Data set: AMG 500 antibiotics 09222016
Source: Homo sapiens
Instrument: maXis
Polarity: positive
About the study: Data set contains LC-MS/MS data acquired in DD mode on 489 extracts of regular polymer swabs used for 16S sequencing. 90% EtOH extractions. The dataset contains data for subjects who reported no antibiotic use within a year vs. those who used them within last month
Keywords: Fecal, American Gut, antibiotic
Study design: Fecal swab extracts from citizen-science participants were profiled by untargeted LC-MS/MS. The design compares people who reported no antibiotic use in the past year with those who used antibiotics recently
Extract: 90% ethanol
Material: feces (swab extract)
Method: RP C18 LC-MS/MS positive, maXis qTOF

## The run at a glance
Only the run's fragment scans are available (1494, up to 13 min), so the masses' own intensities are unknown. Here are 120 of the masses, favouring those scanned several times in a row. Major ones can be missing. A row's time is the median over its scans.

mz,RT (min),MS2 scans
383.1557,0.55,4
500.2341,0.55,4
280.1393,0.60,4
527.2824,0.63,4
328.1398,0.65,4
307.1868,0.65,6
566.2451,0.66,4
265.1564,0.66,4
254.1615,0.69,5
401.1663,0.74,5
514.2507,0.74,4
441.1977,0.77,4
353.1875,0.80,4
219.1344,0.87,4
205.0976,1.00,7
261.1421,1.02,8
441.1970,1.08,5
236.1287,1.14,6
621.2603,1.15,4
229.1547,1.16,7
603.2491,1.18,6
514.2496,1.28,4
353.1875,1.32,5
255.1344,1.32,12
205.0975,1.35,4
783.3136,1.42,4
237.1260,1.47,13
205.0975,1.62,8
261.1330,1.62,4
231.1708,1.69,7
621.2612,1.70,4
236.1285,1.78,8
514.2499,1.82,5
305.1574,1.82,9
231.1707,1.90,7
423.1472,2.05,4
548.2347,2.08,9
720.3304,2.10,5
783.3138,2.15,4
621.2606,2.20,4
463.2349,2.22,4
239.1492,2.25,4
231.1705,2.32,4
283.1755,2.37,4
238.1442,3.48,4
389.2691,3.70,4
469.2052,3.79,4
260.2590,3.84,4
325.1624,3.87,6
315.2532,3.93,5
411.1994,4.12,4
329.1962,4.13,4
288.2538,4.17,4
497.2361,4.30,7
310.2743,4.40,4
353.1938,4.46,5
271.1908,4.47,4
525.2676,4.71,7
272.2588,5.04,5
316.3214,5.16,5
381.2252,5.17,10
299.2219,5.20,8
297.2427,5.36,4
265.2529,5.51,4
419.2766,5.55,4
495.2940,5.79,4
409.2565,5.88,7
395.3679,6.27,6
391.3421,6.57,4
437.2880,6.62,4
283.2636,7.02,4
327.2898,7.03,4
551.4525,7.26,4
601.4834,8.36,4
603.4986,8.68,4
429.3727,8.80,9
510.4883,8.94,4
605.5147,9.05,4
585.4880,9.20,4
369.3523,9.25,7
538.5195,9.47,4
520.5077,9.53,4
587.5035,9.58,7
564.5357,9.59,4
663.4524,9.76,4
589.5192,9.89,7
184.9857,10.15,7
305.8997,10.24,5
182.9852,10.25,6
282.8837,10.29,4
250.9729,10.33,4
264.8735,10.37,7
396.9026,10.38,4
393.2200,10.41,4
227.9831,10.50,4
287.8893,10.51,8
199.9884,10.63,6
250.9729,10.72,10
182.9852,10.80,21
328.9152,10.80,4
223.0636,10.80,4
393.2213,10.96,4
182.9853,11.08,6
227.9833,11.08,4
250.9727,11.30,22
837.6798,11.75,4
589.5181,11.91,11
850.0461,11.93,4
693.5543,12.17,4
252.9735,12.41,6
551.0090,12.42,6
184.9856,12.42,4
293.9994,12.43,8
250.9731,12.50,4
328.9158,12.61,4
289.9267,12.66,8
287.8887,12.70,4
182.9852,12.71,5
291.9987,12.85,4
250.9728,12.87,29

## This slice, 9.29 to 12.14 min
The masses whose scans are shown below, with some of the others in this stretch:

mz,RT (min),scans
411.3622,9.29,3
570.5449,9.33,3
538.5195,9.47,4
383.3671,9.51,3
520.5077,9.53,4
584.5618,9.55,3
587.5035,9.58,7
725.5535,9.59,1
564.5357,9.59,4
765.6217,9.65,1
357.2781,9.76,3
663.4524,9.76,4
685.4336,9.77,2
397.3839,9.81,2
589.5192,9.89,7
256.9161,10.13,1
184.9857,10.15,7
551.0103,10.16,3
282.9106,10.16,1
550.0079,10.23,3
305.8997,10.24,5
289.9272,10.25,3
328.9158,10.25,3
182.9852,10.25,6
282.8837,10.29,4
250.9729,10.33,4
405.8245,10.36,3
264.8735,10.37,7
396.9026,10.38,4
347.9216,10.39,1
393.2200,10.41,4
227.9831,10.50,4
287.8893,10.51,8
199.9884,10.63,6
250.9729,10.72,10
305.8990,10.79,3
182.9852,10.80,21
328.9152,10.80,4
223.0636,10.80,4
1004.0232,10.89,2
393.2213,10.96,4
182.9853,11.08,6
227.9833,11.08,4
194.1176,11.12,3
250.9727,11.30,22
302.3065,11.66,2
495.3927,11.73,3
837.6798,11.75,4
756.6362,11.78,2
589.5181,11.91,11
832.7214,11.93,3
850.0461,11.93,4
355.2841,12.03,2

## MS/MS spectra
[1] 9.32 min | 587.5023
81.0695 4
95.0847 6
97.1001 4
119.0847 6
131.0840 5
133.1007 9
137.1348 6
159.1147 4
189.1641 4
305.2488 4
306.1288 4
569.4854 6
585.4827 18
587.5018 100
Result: Low-mass fragments fit 133.1007 C10H13+, 81.0695 C6H9+.

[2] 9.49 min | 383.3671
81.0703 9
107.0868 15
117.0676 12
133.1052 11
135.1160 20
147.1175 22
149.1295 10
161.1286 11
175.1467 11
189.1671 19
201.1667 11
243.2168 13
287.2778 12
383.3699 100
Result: No annotation.

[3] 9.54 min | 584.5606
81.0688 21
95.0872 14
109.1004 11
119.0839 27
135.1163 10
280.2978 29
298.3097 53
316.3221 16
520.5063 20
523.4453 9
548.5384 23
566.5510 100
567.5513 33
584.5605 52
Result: Best ion formula, uncertain: C36H74NO4+.
Peaks: 81.0688 C6H9+; 109.1004 C8H13+; 135.1163 C10H15+; 298.3097 C19H40NO+; 520.5063 C34H66NO2+; 548.5384 C36H70NO2+ loss of 2 H2O; 566.5510 C36H72NO3+ loss of H2O; 584.5605 C36H74NO4+ (precursor)

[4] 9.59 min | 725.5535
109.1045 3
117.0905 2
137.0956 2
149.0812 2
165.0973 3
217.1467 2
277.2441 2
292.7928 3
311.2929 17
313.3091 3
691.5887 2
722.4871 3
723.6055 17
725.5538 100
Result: Low-mass fragments fit 137.0956 C9H13O+, 117.0905 C6H13O2+.

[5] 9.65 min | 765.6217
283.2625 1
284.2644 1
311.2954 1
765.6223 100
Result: Best ion formula, uncertain: C44H86NaO8+. Another ion of the same compound would help confirm this.

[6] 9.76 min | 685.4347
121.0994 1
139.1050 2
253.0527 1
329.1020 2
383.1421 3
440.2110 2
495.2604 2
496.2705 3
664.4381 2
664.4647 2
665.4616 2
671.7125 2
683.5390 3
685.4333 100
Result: Best ion formula, uncertain: C42H63NaO4P+. Another ion of the same compound would help confirm this.

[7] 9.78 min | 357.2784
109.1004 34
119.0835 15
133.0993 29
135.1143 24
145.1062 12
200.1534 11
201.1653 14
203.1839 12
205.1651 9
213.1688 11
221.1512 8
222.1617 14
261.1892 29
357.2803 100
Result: No annotation.

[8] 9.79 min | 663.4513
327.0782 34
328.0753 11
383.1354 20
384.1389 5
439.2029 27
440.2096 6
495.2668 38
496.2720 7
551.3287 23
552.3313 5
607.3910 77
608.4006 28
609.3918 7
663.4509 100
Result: [M+H]+ of C42H63O4P, probably Tris(2,4-di-tert-butylphenyl)phosphate, CC(C)(C)c1ccc(OP(=O)(Oc2ccc(C(C)(C)C)cc2C(C)(C)C)Oc2ccc(C(C)(C)C)cc2C(C)(C)C)c(C(C)(C)C)c1. Likely class: Organic phosphoric acids and derivatives.
Chance of each structure for C42H63O4P [M+H]+: Tris(2,4-di-tert-butylphenyl)phosphate, CC(C)(C)c1ccc(OP(=O)(Oc2ccc(C(C)(C)C)cc2C(C)(C)C)Oc2ccc(C(C)(C)C)cc2C(C)(C)C)c(C(C)(C)C)c1: 0.79; something else: 0.21
Peaks: 327.0782 C18H16O4P+; 439.2029 C26H32O4P+; 551.3287 C34H48O4P+; 607.3910 C38H56O4P+ loss of C4H8; 663.4509 C42H64O4P+ (precursor)

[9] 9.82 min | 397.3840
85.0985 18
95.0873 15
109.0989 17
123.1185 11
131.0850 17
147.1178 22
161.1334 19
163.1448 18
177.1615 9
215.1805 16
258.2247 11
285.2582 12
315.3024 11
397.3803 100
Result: The ion is C29H49+. A better scan would help confirm this.

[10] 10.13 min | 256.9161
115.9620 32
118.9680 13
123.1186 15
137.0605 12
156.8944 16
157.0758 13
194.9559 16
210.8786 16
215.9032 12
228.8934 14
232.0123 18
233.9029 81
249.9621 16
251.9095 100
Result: Likely inorganic or metal-containing ion.

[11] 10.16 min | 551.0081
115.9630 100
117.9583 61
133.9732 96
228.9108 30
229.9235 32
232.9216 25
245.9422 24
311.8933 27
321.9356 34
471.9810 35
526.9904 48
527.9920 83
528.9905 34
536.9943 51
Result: Likely inorganic or metal-containing ion.

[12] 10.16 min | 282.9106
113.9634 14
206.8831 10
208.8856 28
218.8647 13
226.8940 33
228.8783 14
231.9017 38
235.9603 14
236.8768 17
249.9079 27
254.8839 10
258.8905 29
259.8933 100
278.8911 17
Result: Likely inorganic or metal-containing ion.

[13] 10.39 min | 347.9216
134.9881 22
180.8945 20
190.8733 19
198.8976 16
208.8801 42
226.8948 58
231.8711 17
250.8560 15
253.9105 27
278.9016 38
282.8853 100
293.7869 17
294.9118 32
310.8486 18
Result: Likely inorganic or metal-containing ion.

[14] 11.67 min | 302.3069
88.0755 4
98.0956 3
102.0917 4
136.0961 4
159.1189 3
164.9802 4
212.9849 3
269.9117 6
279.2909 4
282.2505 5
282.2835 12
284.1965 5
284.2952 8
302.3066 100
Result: Losses from the precursor: H2O to 284.2952. Low-mass fragments fit 88.0755 C4H10NO+.

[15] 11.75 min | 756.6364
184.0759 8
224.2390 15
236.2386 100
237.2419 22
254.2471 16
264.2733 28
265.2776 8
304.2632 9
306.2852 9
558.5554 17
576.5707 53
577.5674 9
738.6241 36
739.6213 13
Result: The ion is C44H86NO8+.

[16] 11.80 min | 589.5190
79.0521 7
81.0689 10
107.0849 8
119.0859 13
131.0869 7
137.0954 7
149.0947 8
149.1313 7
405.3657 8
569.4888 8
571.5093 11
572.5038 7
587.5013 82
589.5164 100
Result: Best ion formula, uncertain: C38H69O4+.

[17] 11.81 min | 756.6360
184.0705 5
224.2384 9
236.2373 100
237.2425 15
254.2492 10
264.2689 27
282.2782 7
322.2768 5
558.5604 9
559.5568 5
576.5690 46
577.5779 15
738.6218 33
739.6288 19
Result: Probably HexCer 38:1;O2, C44H85NO8, as [M+H]+.
Peaks: 236.2373 C16H30N+; 264.2689 C18H34N+; 282.2782 C18H36NO+; 558.5604 C38H72NO+; 576.5690 C38H74NO2+; 738.6218 C44H84NO7+ loss of H2O

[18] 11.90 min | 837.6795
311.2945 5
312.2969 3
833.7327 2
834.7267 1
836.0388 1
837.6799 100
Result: Best ion formula, uncertain: C48H94NaO9+.

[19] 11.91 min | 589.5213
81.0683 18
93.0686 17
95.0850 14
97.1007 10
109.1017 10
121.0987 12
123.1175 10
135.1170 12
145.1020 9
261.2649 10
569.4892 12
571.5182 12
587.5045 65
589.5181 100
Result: Low-mass fragments fit 97.1007 C7H13+, 95.0850 C7H11+.

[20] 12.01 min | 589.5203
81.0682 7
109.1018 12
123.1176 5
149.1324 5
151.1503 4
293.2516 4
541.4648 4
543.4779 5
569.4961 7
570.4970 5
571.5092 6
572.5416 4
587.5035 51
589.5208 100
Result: Losses from the precursor: H2O to 571.5092. Low-mass fragments fit 149.1324 C11H17+. Candidate ion formulas, none certain: C38H69O4+ 0.34.

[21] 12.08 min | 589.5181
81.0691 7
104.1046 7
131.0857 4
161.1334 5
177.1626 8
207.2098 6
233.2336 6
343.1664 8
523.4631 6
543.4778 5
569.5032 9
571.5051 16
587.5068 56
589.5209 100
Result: Losses from the precursor: H2O to 571.5051. Low-mass fragments fit 131.0857 C10H11+.

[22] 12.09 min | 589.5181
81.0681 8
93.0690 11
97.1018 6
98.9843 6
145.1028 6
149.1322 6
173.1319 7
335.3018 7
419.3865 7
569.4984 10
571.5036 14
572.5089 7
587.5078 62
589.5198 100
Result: Low-mass fragments fit 173.1319 C13H17+, 149.1322 C11H17+.

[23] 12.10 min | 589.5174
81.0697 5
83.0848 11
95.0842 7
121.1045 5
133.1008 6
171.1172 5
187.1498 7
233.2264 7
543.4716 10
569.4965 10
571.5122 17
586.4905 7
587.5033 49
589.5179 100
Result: Low-mass fragments fit 133.1008 C10H13+, 81.0697 C6H9+.

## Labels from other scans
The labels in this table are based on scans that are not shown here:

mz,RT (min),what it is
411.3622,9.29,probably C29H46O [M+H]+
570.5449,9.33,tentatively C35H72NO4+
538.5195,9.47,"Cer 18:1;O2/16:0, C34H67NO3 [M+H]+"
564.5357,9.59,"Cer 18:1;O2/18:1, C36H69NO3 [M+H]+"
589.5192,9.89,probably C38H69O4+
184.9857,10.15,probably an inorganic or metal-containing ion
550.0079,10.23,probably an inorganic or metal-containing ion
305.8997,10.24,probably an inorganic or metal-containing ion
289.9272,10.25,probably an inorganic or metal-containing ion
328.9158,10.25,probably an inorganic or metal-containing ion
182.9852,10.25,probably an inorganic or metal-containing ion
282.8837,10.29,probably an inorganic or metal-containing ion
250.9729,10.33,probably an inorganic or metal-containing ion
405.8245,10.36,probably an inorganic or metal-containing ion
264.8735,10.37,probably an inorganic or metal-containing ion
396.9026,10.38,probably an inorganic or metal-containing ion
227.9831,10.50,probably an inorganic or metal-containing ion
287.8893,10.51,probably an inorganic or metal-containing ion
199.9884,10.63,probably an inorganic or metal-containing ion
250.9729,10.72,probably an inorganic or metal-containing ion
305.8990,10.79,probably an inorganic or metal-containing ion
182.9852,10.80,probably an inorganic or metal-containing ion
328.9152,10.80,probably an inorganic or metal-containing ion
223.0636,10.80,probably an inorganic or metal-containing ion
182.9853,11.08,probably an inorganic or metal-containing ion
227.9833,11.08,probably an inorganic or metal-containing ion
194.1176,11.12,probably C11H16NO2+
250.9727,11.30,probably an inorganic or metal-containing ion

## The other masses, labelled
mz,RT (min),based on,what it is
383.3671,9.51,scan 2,no label
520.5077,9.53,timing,probably [M+H-H2O]+ of the molecule that gives 538.5195 (Cer 18:1;O2/16:0)
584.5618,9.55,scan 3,tentatively C36H74NO4+
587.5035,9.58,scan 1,no label
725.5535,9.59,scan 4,no label
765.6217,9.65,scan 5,tentatively C44H86NaO8+
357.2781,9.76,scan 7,no label
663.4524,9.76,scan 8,"likely Tris(2,4-di-tert-butylphenyl)phosphate, C42H63O4P [M+H]+, usually a lab contaminant"
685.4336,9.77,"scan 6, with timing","probably [M+Na]+ of the molecule that gives 663.4524 (likely Tris(2,4-di-tert-butylphenyl)phosphate), usually a lab contaminant"
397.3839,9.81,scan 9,probably C29H49+
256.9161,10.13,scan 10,probably an inorganic or metal-containing ion
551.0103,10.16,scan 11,probably an inorganic or metal-containing ion
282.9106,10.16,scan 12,probably an inorganic or metal-containing ion
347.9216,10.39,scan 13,probably an inorganic or metal-containing ion
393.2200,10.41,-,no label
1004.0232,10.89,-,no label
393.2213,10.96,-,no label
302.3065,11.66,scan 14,no label
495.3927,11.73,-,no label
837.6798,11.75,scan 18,tentatively C48H94NaO9+
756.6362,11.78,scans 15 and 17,"likely HexCer 38:1;O2, C44H85NO8 [M+H]+"
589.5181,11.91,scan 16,tentatively C38H69O4+
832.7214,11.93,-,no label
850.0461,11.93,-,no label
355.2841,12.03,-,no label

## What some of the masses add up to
- At 9.47 min, 2 masses probably come from one molecule, Cer 18:1;O2/16:0 (C34H67NO3): 538.5195 [M+H]+ and 520.5077 [M+H-H2O]+.
- At 9.76 min, 2 masses probably come from one molecule, likely Tris(2,4-di-tert-butylphenyl)phosphate (C42H63O4P), usually a lab contaminant: 663.4524 [M+H]+ and 685.4336 [M+Na]+.